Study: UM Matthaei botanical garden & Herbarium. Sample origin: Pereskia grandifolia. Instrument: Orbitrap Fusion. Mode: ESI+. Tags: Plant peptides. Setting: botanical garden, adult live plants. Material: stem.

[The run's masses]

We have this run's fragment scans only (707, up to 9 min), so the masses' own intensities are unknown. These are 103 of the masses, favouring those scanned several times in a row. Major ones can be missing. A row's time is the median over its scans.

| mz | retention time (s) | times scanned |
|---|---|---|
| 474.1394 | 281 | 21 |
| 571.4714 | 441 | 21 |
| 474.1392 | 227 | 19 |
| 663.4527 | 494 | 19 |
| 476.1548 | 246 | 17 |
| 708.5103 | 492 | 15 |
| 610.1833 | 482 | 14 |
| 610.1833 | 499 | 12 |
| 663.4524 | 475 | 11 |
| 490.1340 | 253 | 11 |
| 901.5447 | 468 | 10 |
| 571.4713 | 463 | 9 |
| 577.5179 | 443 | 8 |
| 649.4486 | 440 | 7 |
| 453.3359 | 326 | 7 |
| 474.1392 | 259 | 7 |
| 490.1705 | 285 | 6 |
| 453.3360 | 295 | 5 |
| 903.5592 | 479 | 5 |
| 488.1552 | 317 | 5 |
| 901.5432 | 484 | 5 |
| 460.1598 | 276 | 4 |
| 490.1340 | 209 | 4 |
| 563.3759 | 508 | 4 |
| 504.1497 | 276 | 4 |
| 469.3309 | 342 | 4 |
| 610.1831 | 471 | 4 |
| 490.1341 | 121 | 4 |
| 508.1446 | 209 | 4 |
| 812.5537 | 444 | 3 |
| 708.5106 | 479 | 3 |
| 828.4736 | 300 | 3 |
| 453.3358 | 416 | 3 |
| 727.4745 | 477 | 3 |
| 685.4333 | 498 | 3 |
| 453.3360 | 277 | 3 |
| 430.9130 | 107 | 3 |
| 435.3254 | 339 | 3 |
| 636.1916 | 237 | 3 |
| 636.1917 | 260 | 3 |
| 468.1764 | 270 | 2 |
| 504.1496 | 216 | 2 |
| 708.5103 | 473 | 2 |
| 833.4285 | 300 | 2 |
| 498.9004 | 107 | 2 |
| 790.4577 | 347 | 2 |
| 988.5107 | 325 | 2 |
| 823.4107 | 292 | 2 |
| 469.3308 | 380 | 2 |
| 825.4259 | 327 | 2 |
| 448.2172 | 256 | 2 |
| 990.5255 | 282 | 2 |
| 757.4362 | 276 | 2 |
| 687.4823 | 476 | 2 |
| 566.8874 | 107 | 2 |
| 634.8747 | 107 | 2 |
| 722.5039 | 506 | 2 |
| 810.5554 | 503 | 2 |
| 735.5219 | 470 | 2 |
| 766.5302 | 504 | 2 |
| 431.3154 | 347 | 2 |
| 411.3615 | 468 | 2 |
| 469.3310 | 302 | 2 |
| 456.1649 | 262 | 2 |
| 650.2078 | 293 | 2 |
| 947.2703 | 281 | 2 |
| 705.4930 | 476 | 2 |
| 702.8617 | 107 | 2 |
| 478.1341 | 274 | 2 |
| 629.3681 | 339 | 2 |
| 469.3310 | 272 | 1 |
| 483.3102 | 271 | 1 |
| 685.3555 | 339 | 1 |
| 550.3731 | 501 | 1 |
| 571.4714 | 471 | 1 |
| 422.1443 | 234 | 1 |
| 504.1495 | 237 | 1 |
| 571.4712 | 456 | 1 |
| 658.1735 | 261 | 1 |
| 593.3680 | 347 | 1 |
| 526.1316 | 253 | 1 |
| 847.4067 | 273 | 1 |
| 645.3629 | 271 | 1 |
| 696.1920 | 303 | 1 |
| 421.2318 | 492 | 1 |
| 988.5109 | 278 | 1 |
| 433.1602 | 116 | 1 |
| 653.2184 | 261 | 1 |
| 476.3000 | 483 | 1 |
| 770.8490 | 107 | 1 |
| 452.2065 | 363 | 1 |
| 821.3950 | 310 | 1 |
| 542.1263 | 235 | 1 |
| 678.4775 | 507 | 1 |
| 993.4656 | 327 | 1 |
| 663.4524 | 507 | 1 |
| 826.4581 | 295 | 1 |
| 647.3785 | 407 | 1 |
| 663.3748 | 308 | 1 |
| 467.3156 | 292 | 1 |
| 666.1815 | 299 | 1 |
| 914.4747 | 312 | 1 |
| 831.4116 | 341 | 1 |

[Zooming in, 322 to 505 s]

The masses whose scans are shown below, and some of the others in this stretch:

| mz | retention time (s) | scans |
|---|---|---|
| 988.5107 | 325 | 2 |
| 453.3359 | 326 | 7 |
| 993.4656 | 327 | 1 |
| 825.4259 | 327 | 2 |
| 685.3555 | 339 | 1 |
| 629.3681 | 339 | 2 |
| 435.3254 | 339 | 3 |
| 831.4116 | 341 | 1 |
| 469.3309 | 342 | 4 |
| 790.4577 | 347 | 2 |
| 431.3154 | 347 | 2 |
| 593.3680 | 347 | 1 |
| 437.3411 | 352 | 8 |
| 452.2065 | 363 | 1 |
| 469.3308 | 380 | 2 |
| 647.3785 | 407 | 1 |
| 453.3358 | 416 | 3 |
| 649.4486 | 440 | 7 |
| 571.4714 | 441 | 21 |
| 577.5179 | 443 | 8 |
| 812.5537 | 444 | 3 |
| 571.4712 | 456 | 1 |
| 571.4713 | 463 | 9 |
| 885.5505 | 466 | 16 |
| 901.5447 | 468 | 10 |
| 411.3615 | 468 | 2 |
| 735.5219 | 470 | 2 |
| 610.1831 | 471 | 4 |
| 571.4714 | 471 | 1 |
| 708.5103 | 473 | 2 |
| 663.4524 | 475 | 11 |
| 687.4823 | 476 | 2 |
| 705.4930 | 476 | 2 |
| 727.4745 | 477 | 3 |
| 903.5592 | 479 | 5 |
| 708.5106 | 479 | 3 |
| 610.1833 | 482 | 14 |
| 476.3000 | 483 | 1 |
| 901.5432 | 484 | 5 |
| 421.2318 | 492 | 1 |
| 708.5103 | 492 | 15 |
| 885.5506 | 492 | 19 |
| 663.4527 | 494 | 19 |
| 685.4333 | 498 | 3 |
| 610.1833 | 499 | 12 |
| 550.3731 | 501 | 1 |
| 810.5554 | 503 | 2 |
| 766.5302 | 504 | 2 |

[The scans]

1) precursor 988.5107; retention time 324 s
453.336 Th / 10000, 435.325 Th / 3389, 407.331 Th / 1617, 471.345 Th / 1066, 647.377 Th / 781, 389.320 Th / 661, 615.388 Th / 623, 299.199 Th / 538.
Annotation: C48H78NO20+; most likely C48H74O20 as [M+NH4]+. No structure assigned. Estimated probability 0.96. Likely class: Prenol lipids.
Peak assignments: 299.199 = C20H27O2+; 389.320 = C29H41+; 407.331 = C29H43O+; 435.325 = C30H43O2+; 453.336 = C30H45O3+; 471.345 = C30H47O4+; 615.388 = C36H55O8+; 647.377 = C36H55O10+
Candidates for C48H74O20 [M+NH4]+, with the chance of each: 0.14 CC1(C)CC2C3=CCC4C5(C)CCC(OC6OC(C(=O)O)C(O)C(O)C6OC6OC(CO)C(O)C(O)C6O)C(C)(C)C5CCC4(C)C3(C)C=CC2(C(=O)O)CC1OC1OC(CO)C(O)C(O)C1O; 0.05 CC1(C)CCC2(C(=O)OC3OC(CO)C(O)C(O)C3O)CCC3(C)C(=CC(=O)C4C5(C)CCC(OC6OC(C(=O)O)C(O)C(O)C6OC6OC(CO)C(O)C(O)C6O)C(C)(C)C5CCC43C)C2C1; 0.81 other

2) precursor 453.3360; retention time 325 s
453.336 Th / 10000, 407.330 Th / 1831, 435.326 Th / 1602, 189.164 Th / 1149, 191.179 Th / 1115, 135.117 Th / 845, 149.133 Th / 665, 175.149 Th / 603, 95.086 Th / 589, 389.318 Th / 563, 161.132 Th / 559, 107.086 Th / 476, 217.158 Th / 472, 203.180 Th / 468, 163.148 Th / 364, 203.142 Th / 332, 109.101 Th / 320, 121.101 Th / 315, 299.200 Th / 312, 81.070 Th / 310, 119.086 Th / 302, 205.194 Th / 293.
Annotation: The ion is C30H45O3+. May be an in-source fragment. Estimated probability 1.00.
Peak assignments: 81.070 = C6H9+; 95.086 = C7H11+; 107.086 = C8H11+; 109.101 = C8H13+; 119.086 = C9H11+; 121.101 = C9H13+; 135.117 = C10H15+; 149.133 = C11H17+; 161.132 = C12H17+; 163.148 = C12H19+; 175.149 = C13H19+; 189.164 = C14H21+; 191.179 = C14H23+; 203.180 = C15H23+; 205.194 = C15H25+; 217.158 = C15H21O+; 299.200 = C20H27O2+; 407.330 = C29H43O+; 435.326 = C30H43O2+; 453.336 = C30H45O3+ (precursor)

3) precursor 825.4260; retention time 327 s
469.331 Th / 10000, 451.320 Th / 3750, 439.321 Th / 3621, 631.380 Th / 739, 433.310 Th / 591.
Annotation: C42H65O16+; most likely C42H64O16 as [M+H]+. No structure assigned. Estimated probability 0.93. Likely class: Prenol lipids.
Peak assignments: 433.310 = C30H41O2+; 439.321 = C29H43O3+; 451.320 = C30H43O3+; 469.331 = C30H45O4+

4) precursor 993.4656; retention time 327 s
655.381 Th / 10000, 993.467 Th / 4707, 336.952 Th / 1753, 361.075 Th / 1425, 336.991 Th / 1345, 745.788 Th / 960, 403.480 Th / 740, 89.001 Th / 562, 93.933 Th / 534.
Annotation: Appears at about the same time as scan 1, and together they fit one molecule, C48H74O20, as [M+NH4]+ there and [M+Na]+ here. That would make the ion C48H74NaO20+.
Peak assignments: 89.001 = C4H2NaO+; 993.467 = C48H74NaO20+ (precursor)

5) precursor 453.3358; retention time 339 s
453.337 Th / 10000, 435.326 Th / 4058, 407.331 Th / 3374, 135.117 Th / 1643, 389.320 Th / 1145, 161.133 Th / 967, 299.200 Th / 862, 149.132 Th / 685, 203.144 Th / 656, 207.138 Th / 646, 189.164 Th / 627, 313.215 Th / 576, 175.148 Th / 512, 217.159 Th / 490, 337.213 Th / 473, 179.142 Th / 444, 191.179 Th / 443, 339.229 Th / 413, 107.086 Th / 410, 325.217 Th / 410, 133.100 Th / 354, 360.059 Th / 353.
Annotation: The ion is C30H45O3+. Estimated probability 1.00. Likely class: Prenol lipids.
Peak assignments: 107.086 = C8H11+; 135.117 = C10H15+; 149.132 = C11H17+; 161.133 = C12H17+; 175.148 = C13H19+; 179.142 = C12H19O+; 189.164 = C14H21+; 191.179 = C14H23+; 203.144 = C14H19O+; 207.138 = C13H19O2+; 217.159 = C15H21O+; 299.200 = C20H27O2+; 313.215 = C21H29O2+; 325.217 = C22H29O2+; 389.320 = C29H41+; 407.331 = C29H43O+; 435.326 = C30H43O2+; 453.337 = C30H45O3+ (precursor)

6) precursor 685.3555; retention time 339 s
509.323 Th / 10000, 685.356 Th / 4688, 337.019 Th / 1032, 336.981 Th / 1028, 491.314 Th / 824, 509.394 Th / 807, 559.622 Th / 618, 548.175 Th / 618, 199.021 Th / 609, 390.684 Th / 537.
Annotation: C36H54NaO11+; most likely C36H54O11 as [M+Na]+. No structure assigned. Estimated probability 0.94.
Peak assignments: 199.021 = C6H8NaO6+; 336.981 = C11H6NaO11+; 337.019 = C14H9O10+; 509.323 = C30H46NaO5+; 685.356 = C36H54NaO11+ (precursor)

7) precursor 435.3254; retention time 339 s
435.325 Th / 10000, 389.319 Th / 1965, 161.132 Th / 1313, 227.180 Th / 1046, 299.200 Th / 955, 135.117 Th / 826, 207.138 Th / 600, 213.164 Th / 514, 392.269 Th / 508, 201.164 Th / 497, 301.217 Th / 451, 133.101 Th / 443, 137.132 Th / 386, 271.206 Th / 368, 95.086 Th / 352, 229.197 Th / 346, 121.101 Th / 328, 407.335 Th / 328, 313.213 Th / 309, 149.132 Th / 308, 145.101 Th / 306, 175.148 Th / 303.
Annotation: The ion is C30H43O2+. Estimated probability 0.98.
Peak assignments: 95.086 = C7H11+; 121.101 = C9H13+; 133.101 = C10H13+; 135.117 = C10H15+; 137.132 = C10H17+; 145.101 = C11H13+; 149.132 = C11H17+; 161.132 = C12H17+; 175.148 = C13H19+; 201.164 = C15H21+; 207.138 = C13H19O2+; 213.164 = C16H21+; 227.180 = C17H23+; 271.206 = C19H27O+; 299.200 = C20H27O2+; 301.217 = C20H29O2+; 389.319 = C29H41+; 435.325 = C30H43O2+ (precursor)

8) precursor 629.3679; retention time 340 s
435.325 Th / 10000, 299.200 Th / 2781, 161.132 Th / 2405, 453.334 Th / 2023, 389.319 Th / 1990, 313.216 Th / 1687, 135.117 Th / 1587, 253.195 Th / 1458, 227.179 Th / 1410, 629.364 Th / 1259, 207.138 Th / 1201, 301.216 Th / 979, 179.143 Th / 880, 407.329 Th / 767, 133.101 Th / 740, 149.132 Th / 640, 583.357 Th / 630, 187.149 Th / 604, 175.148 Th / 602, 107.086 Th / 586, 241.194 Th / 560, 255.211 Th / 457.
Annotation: The ion is C36H53O9+. Estimated probability 0.98.
Peak assignments: 107.086 = C8H11+; 133.101 = C10H13+; 135.117 = C10H15+; 149.132 = C11H17+; 161.132 = C12H17+; 175.148 = C13H19+; 179.143 = C12H19O+; 187.149 = C14H19+; 207.138 = C13H19O2+; 227.179 = C17H23+; 241.194 = C18H25+; 253.195 = C19H25+; 255.211 = C19H27+; 299.200 = C20H27O2+; 301.216 = C20H29O2+; 313.216 = C21H29O2+; 389.319 = C29H41+; 435.325 = C30H43O2+; 629.364 = C36H53O9+ (precursor)

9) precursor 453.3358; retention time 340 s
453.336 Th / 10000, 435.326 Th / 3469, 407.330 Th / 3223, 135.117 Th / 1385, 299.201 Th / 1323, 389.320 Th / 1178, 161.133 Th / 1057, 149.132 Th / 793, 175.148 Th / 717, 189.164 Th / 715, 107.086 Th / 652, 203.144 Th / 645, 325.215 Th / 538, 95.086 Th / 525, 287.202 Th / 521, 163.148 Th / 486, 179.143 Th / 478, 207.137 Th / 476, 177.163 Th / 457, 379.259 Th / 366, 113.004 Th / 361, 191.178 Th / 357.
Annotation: The ion is C30H45O3+. Estimated probability 1.00.
Peak assignments: 95.086 = C7H11+; 107.086 = C8H11+; 135.117 = C10H15+; 149.132 = C11H17+; 161.133 = C12H17+; 163.148 = C12H19+; 175.148 = C13H19+; 177.163 = C13H21+; 179.143 = C12H19O+; 189.164 = C14H21+; 203.144 = C14H19O+; 207.137 = C13H19O2+; 287.202 = C19H27O2+; 299.201 = C20H27O2+; 325.215 = C22H29O2+; 389.320 = C29H41+; 407.330 = C29H43O+; 435.326 = C30H43O2+; 453.336 = C30H45O3+ (precursor)

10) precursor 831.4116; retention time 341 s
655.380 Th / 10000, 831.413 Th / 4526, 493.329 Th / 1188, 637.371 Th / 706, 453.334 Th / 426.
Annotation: C42H64NaO15+; most likely C42H64O15 as [M+Na]+. No structure assigned. Estimated probability 0.96.
Peak assignments: 453.334 = C28H46NaO3+; 493.329 = C30H46NaO4+; 655.380 = C36H56NaO9+; 831.413 = C42H64NaO15+ (precursor)

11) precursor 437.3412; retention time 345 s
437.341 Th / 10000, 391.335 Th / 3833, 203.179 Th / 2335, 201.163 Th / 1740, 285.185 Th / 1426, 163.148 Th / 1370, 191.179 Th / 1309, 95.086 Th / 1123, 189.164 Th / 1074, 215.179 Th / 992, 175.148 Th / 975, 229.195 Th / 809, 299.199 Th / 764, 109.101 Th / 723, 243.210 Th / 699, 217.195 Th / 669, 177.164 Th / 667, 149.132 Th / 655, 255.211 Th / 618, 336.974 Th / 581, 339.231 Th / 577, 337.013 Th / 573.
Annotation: The ion is C30H45O2+. Estimated probability 1.00. Likely class: Prenol lipids.
Peak assignments: 95.086 = C7H11+; 109.101 = C8H13+; 149.132 = C11H17+; 163.148 = C12H19+; 175.148 = C13H19+; 177.164 = C13H21+; 189.164 = C14H21+; 191.179 = C14H23+; 201.163 = C15H21+; 203.179 = C15H23+; 215.179 = C16H23+; 217.195 = C16H25+; 229.195 = C17H25+; 243.210 = C18H27+; 255.211 = C19H27+; 285.185 = C19H25O2+; 339.231 = C23H31O2+; 391.335 = C29H43+; 437.341 = C30H45O2+ (precursor)

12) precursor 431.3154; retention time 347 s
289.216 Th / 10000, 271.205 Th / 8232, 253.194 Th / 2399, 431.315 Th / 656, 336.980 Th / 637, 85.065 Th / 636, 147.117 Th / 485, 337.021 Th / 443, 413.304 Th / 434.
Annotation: The ion is C27H43O4+. Estimated probability 1.00.
Peak assignments: 85.065 = C5H9O+; 147.117 = C11H15+; 253.194 = C19H25+; 271.205 = C19H27O+; 289.216 = C19H29O2+; 413.304 = C27H41O3+; 431.315 = C27H43O4+ (precursor)

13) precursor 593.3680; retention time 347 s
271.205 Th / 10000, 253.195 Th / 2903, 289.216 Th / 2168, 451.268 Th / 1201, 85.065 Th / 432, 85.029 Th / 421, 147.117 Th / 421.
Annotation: C33H53O9+; most likely C33H52O9 as [M+H]+. No structure assigned. Estimated probability 0.98. Likely class: Steroids and steroid derivatives.
Peak assignments: 85.029 = C4H5O2+; 85.065 = C5H9O+; 147.117 = C11H15+; 253.195 = C19H25+; 271.205 = C19H27O+; 289.216 = C19H29O2+; 451.268 = C25H39O7+

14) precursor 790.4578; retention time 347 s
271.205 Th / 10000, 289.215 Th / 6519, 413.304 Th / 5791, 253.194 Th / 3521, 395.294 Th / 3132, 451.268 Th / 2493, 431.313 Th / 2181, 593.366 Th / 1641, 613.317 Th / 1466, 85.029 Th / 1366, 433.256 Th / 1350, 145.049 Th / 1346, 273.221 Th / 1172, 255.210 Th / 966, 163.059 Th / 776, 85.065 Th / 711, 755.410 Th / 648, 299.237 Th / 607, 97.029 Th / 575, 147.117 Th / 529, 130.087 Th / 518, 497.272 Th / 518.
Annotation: C39H68NO15+; most likely C39H64O15 as [M+NH4]+. No structure assigned. Estimated probability 1.00.
Peak assignments: 85.029 = C4H5O2+; 85.065 = C5H9O+; 97.029 = C5H5O2+; 145.049 = C6H9O4+; 147.117 = C11H15+; 163.059 = C6H11O5+; 253.194 = C19H25+; 255.210 = C19H27+; 271.205 = C19H27O+; 273.221 = C19H29O+; 289.215 = C19H29O2+; 299.237 = C21H31O+; 395.294 = C27H39O2+; 413.304 = C27H41O3+; 451.268 = C25H39O7+; 593.366 = C33H53O9+

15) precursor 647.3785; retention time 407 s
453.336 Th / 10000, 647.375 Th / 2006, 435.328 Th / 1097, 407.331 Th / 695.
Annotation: [M+H]+ of C36H54O10; a weak lead is CC1(C(=O)O)CCC2(C)CCC3(C)C(=CC(=O)C4C5(C)CCC(OC6OC(C(=O)O)C(O)C(O)C6O)C(C)(C)C5CCC43C)C2C1 or something close to it. Estimated probability 0.68.
Peak assignments: 407.331 = C29H43O+; 435.328 = C30H43O2+; 453.336 = C30H45O3+; 647.375 = C36H55O10+ (precursor)
Candidates for C36H54O10 [M+H]+, with the chance of each: 0.18 CC1(C(=O)O)CCC2(C)CCC3(C)C(=CC(=O)C4C5(C)CCC(OC6OC(C(=O)O)C(O)C(O)C6O)C(C)(C)C5CCC43C)C2C1; 0.82 other

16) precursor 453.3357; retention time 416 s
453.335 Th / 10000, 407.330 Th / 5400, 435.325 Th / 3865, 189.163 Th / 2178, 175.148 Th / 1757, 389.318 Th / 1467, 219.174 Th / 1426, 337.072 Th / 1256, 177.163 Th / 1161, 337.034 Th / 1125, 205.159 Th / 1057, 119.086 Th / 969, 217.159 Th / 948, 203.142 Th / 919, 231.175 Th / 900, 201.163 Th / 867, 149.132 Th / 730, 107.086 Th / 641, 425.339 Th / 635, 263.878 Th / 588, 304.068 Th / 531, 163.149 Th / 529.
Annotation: The ion is C30H45O3+. Estimated probability 1.00. Likely class: Prenol lipids.
Peak assignments: 107.086 = C8H11+; 119.086 = C9H11+; 149.132 = C11H17+; 163.149 = C12H19+; 175.148 = C13H19+; 177.163 = C13H21+; 189.163 = C14H21+; 201.163 = C15H21+; 203.142 = C14H19O+; 205.159 = C14H21O+; 217.159 = C15H21O+; 219.174 = C15H23O+; 231.175 = C16H23O+; 407.330 = C29H43O+; 435.325 = C30H43O2+; 453.335 = C30H45O3+ (precursor)

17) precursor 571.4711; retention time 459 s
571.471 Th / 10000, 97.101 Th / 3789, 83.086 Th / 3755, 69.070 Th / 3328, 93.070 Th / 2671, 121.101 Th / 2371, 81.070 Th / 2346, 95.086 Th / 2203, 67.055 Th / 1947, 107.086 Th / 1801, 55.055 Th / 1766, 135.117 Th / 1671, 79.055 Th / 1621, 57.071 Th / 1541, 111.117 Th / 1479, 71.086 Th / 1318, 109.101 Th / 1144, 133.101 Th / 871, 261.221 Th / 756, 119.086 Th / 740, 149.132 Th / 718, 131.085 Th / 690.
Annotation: Ion formula probably C37H63O4+.
Peak assignments: 55.055 = C4H7+; 57.071 = C4H9+; 67.055 = C5H7+; 69.070 = C5H9+; 71.086 = C5H11+; 79.055 = C6H7+; 81.070 = C6H9+; 83.086 = C6H11+; 93.070 = C7H9+; 95.086 = C7H11+; 97.101 = C7H13+; 107.086 = C8H11+; 109.101 = C8H13+; 111.117 = C8H15+; 119.086 = C9H11+; 121.101 = C9H13+; 131.085 = C10H11+; 133.101 = C10H13+; 135.117 = C10H15+; 149.132 = C11H17+; 261.221 = C18H29O+; 571.471 = C37H63O4+ (precursor)

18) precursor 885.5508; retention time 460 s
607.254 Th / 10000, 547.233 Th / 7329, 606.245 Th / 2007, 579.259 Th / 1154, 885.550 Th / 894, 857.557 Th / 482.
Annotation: [M+H]+ of C55H72N4O6; a weak lead is Pheophytin-b, C=Cc1c(C)c2cc3nc(c4c5[nH]c(cc6nc(cc1[nH]2)C(C=O)=C6CC)c(C)c5C(=O)C4C(=O)OC)C(CCC(=O)OCC=C(C)CCCC(C)CCCC(C)CCCC(C)C)C3C or something close to it. Estimated probability 0.67. Likely class: Tetrapyrroles and derivatives.
Peak assignments: 547.233 = C33H31N4O4+; 579.259 = C34H35N4O5+; 606.245 = C35H34N4O6+•; 607.254 = C35H35N4O6+; 857.557 = C54H73N4O5+; 885.550 = C55H73N4O6+ (precursor)

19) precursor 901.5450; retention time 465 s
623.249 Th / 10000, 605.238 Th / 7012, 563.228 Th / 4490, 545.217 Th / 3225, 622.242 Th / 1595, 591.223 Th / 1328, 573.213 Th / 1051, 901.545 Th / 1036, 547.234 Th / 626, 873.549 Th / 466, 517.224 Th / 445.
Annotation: Ion formula probably C55H73N4O7+. Estimated probability 0.64.
Peak assignments: 545.217 = C33H29N4O4+; 547.234 = C33H31N4O4+; 563.228 = C33H31N4O5+; 573.213 = C34H29N4O5+; 591.223 = C34H31N4O6+; 605.238 = C35H33N4O6+; 622.242 = C35H34N4O7+•; 623.249 = C35H35N4O7+; 873.549 = C54H73N4O6+; 901.545 = C55H73N4O7+ (precursor)
Candidates for C55H72N4O7 [M+H]+, with the chance of each: 0.50 C=CC1=C(C)C2=NC1=CC1=NC(=C(CC)C1=CO)C=c1[nH]c3c(c1C)C(=O)C(O)(C(=O)OC)C=3C1=NC(=C2)C(C)C1CCC(=O)OCC=C(C)CCCC(C)CCCC(C)CCCC(C)C; 0.50 other

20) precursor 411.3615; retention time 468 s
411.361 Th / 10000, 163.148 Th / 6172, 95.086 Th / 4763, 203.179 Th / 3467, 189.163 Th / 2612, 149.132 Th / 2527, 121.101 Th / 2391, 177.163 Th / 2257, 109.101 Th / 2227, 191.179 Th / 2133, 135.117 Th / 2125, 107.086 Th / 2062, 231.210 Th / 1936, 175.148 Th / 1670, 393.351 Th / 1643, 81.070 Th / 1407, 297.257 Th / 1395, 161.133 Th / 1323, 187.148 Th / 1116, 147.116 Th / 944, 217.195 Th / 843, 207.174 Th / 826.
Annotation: The ion is C29H47O+. Estimated probability 1.00. Likely class: Prenol lipids.
Peak assignments: 81.070 = C6H9+; 95.086 = C7H11+; 107.086 = C8H11+; 109.101 = C8H13+; 121.101 = C9H13+; 135.117 = C10H15+; 147.116 = C11H15+; 149.132 = C11H17+; 161.133 = C12H17+; 163.148 = C12H19+; 175.148 = C13H19+; 177.163 = C13H21+; 187.148 = C14H19+; 189.163 = C14H21+; 191.179 = C14H23+; 203.179 = C15H23+; 207.174 = C14H23O+; 217.195 = C16H25+; 231.210 = C17H27+; 297.257 = C22H33+; 393.351 = C29H45+; 411.361 = C29H47O+ (precursor)

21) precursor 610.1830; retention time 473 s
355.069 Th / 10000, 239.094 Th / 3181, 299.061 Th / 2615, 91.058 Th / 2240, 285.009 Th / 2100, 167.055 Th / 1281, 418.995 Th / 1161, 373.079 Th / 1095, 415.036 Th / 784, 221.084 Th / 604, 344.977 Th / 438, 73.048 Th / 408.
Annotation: Reads as siloxane background ion. Estimated probability 0.95.

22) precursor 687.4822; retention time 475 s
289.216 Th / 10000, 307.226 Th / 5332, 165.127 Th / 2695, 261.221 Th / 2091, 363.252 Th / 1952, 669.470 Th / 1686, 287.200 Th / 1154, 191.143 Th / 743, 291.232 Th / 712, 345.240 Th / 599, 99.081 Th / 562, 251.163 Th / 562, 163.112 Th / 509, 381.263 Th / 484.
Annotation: Mass differences fit H2O to 669.470. Tentative formulas, best first: C41H67O8+, score 0.88. If right, neutral C41H66O8, [M+H]+. Under C41H67O8+: fragment formulas: 669.470 C41H65O7+, 381.263 C22H37O5+, 363.252 C22H35O4+, 307.226 C19H31O3+, 291.232 C19H31O2+, 289.216 C19H29O2+, 287.200 C19H27O2+, 261.221 C18H29O+, 191.143 C13H19O+, 165.127 C11H17O+, 163.112 C11H15O+, 99.081 C6H11O+.

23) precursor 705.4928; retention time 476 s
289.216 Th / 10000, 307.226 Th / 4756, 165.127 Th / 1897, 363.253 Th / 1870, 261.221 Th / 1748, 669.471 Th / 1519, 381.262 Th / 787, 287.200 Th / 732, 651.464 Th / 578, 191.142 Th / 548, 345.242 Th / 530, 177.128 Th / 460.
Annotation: Mass differences fit 2 H2O to 669.471. Tentative formulas, best first: C41H69O9+, score 0.87. If right, neutral C41H68O9, [M+H]+. Under C41H69O9+: fragments: 669.471 C41H65O7+, 651.464 C41H63O6+, 381.262 C22H37O5+, 363.253 C22H35O4+, 345.242 C22H33O3+, 307.226 C19H31O3+, 289.216 C19H29O2+, 287.200 C19H27O2+, 261.221 C18H29O+, 177.128 C12H17O+, 165.127 C11H17O+.

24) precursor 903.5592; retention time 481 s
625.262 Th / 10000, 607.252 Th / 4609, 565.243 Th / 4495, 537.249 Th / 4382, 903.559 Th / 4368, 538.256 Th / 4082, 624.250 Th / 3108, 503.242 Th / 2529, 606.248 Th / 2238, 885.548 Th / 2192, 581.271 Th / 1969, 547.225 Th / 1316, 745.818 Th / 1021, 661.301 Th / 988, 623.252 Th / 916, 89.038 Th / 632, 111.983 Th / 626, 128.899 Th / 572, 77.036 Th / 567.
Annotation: Mass differences fit H2O to 885.548. Fragments with one fitting formula: 89.038 C7H5+.

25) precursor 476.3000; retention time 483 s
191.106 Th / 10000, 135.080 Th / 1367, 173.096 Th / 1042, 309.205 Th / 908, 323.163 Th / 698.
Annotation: Likely CCCCOCCOCC(O)COc1ccc(C(C)(C)c2ccc(OCC3CO3)cc2)cc1 (C27H38O6, [M+NH4]+). Estimated probability 0.78.
Peak assignments: 135.080 = C9H11O+; 173.096 = C12H13O+; 191.106 = C12H15O2+ (piece *C(C)(C)c1ccc(OCC2CO2)cc1); 309.205 = C18H29O4+ (piece *C(C)(C)c1ccc(OCC(O)COCCOCCCC)cc1)
Candidates for C27H38O6 [M+NH4]+, with the chance of each: 0.78 CCCCOCCOCC(O)COc1ccc(C(C)(C)c2ccc(OCC3CO3)cc2)cc1; 0.22 other

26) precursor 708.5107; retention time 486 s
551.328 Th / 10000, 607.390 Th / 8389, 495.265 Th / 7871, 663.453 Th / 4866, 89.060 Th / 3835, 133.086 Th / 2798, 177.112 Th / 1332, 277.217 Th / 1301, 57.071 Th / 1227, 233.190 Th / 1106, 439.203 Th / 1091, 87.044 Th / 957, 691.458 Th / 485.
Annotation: Mass differences fit C2H7N to 663.453. Fragments with one fitting formula: 89.060 C4H9O2+, 87.044 C4H7O2+, 57.071 C4H9+. Possible markers: 89.060 (polyethylene glycol unit).

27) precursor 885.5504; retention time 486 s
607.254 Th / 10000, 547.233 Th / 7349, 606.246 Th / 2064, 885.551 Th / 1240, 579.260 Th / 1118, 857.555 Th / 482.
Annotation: [M+H]+ of C55H72N4O6; a weak lead is Pheophytin-b, C=Cc1c(C)c2cc3nc(c4c5[nH]c(cc6nc(cc1[nH]2)C(C=O)=C6CC)c(C)c5C(=O)C4C(=O)OC)C(CCC(=O)OCC=C(C)CCCC(C)CCCC(C)CCCC(C)C)C3C or something close to it. Estimated probability 0.67. Likely class: Tetrapyrroles and derivatives.
Peak assignments: 547.233 = C33H31N4O4+; 579.260 = C34H35N4O5+; 606.246 = C35H34N4O6+•; 607.254 = C35H35N4O6+; 857.555 = C54H73N4O5+; 885.551 = C55H73N4O6+ (precursor)

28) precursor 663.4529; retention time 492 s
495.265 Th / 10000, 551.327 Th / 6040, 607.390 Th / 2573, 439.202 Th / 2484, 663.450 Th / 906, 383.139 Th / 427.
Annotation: Neutral formula C42H63O4P ([M+H]+); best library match Tris(2,4-di-tert-butylphenyl)phosphate, SMILES CC(C)(C)c1ccc(OP(=O)(Oc2ccc(C(C)(C)C)cc2C(C)(C)C)Oc2ccc(C(C)(C)C)cc2C(C)(C)C)c(C(C)(C)C)c1. A positional isomer or stereoisomer could give the same spectrum. Belongs to Organic phosphoric acids and derivatives.
Peak assignments: 439.202 = C26H32O4P+; 495.265 = C30H40O4P+; 551.327 = C34H48O4P+; 607.390 = C38H56O4P+; 663.450 = C42H64O4P+ (precursor)

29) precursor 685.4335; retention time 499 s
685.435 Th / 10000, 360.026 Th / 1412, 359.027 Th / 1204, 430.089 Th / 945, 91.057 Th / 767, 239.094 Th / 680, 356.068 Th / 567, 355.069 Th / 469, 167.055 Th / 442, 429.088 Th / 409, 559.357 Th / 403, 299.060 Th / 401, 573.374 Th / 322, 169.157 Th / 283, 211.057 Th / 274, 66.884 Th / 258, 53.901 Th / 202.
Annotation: Comes out with scan 28, and together they fit one molecule, C42H63O4P, as [M+H]+ there and [M+Na]+ here. The ion is then C42H63NaO4P+.

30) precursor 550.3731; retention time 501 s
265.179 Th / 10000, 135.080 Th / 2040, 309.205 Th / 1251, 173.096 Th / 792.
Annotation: [M+NH4]+ of C31H48O7; best candidate, uncertain: CCCCOCCOCC(O)COc1ccc(C(C)(C)c2ccc(OCC(O)COCCCC)cc2)cc1. Estimated probability 0.65.
Peak assignments: 135.080 = C9H11O+; 173.096 = C12H13O+; 265.179 = C16H25O3+; 309.205 = C18H29O4+
Candidates for C31H48O7 [M+NH4]+, with the chance of each: 0.65 CCCCOCCOCC(O)COc1ccc(C(C)(C)c2ccc(OCC(O)COCCCC)cc2)cc1; 0.03 CC(C)COCCOCC(O)COc1ccc(C(C)(C)c2ccc(OCC(O)COCC(C)C)cc2)cc1 (in silico); 0.32 other

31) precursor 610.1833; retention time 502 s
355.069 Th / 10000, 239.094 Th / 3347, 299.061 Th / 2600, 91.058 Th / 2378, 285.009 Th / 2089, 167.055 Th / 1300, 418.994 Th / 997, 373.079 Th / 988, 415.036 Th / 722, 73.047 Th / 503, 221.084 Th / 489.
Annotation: Reads as siloxane background ion. Estimated probability 0.95.

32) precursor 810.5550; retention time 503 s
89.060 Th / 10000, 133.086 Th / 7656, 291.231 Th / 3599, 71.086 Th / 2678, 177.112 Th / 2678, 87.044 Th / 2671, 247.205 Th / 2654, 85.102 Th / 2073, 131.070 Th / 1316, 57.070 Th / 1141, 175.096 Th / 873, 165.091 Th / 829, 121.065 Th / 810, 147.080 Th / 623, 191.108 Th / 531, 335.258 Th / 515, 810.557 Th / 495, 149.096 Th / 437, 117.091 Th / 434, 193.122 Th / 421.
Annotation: [M+NH4]+ of C41H76O14; a weak lead is CCCCCCCCCc1ccc(OCCOCCOCCOCCOCCOCCOCCOCCOCCOCCOCCOCCOCCO)cc1 or something close to it. Estimated probability 0.52.
Peak assignments: 57.070 = C4H9+; 71.086 = C5H11+; 85.102 = C6H13+; 87.044 = C4H7O2+; 89.060 = C4H9O2+; 117.091 = C6H13O2+; 121.065 = C8H9O+; 131.070 = C6H11O3+; 133.086 = C6H13O3+; 147.080 = C10H11O+; 149.096 = C10H13O+; 165.091 = C10H13O2+; 175.096 = C8H15O4+; 177.112 = C8H17O4+; 193.122 = C12H17O2+; 247.205 = C17H27O+; 291.231 = C19H31O2+; 335.258 = C21H35O3+; 810.557 = C41H80NO14+ (precursor)
Candidates for C41H76O14 [M+NH4]+, with the chance of each: 0.23 CCCCCCCCCc1ccc(OCCOCCOCCOCCOCCOCCOCCOCCOCCOCCOCCOCCOCCO)cc1; 0.05 CCCCCCC(C)(C)c1ccc(OCCOCCOCCOCCOCCOCCOCCOCCOCCOCCOCCOCCOCCO)cc1; 0.05 CCC(C)CCC(CC)c1ccc(OCCOCCOCCOCCOCCOCCOCCOCCOCCOCCOCCOCCOCCO)cc1; 0.03 CCCCCC(C)(CC)c1ccc(OCCOCCOCCOCCOCCOCCOCCOCCOCCOCCOCCOCCOCCO)cc1; 0.64 other

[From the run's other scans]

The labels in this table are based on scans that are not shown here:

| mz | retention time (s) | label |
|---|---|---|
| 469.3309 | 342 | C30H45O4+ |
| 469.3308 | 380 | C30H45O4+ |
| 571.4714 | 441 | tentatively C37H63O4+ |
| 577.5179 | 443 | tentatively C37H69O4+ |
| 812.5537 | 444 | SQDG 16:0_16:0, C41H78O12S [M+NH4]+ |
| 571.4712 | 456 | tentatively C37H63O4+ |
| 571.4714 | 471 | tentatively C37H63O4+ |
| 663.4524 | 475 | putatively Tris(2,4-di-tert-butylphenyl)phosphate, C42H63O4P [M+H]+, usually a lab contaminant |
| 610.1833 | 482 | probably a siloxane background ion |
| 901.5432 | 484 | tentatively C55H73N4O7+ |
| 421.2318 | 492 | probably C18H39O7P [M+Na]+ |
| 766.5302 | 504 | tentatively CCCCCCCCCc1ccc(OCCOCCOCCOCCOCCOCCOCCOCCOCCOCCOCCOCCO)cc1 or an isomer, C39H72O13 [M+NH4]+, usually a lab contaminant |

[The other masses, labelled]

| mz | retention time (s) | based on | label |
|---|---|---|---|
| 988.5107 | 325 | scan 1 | probably C48H74O20 [M+NH4]+ |
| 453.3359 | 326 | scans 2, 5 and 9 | C30H45O3+ |
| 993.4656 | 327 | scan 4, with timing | probably [M+Na]+ of the molecule that gives 988.5107 (C48H74O20) |
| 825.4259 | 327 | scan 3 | probably C42H64O16 [M+H]+ |
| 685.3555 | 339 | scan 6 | probably C36H54O11 [M+Na]+ |
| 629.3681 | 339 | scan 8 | C36H53O9+ |
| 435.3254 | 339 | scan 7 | C30H43O2+ |
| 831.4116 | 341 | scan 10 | probably C42H64O15 [M+Na]+ |
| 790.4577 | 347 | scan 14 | probably C39H64O15 [M+NH4]+ |
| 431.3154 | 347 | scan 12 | C27H43O4+ |
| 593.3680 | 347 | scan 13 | probably C33H52O9 [M+H]+ |
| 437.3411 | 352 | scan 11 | C30H45O2+ |
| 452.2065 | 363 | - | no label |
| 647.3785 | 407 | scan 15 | tentatively CC1(C(=O)O)CCC2(C)CCC3(C)C(=CC(=O)C4C5(C)CCC(OC6OC(C(=O)O)C(O)C(O)C6O)C(C)(C)C5CCC43C)C2C1 or an isomer, C36H54O10 [M+H]+ |
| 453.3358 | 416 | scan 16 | C30H45O3+ |
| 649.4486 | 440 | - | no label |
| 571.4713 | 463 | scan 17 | tentatively C37H63O4+ |
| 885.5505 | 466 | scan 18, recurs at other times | tentatively Pheophytin-b or an isomer, C55H72N4O6 [M+H]+ (perhaps background, or a peak's tail) |
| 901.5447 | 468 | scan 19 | tentatively C55H73N4O7+ |
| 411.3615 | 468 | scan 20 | C29H47O+ |
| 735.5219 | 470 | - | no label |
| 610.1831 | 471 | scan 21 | probably a siloxane background ion |
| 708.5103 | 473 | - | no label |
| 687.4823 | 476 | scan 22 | no label |
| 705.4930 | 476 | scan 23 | no label |
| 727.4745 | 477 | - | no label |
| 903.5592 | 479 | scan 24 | no label |
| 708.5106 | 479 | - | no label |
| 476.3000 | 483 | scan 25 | likely CCCCOCCOCC(O)COc1ccc(C(C)(C)c2ccc(OCC3CO3)cc2)cc1, C27H38O6 [M+NH4]+, usually a lab contaminant |
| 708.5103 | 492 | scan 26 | no label |
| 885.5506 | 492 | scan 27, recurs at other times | tentatively Pheophytin-b or an isomer, C55H72N4O6 [M+H]+ (perhaps background, or a peak's tail) |
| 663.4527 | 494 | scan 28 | putatively Tris(2,4-di-tert-butylphenyl)phosphate, C42H63O4P [M+H]+, usually a lab contaminant |
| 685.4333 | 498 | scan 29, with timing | probably [M+Na]+ of the molecule that gives 663.4527 (putatively Tris(2,4-di-tert-butylphenyl)phosphate), usually a lab contaminant |
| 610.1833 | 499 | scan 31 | probably a siloxane background ion |
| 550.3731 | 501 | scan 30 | tentatively CCCCOCCOCC(O)COc1ccc(C(C)(C)c2ccc(OCC(O)COCCCC)cc2)cc1, C31H48O7 [M+NH4]+, usually a lab contaminant |
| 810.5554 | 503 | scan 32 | tentatively CCCCCCCCCc1ccc(OCCOCCOCCOCCOCCOCCOCCOCCOCCOCCOCCOCCOCCO)cc1 or an isomer, C41H76O14 [M+NH4]+, usually a lab contaminant |

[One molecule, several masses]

- At 325 s, 2 masses probably come from one molecule, C48H74O20: 988.5107 [M+NH4]+ and 993.4656 [M+Na]+.
- At 494 s, 2 masses probably come from one molecule, putatively Tris(2,4-di-tert-butylphenyl)phosphate (C42H63O4P), usually a lab contaminant: 663.4527 [M+H]+ and 685.4333 [M+Na]+.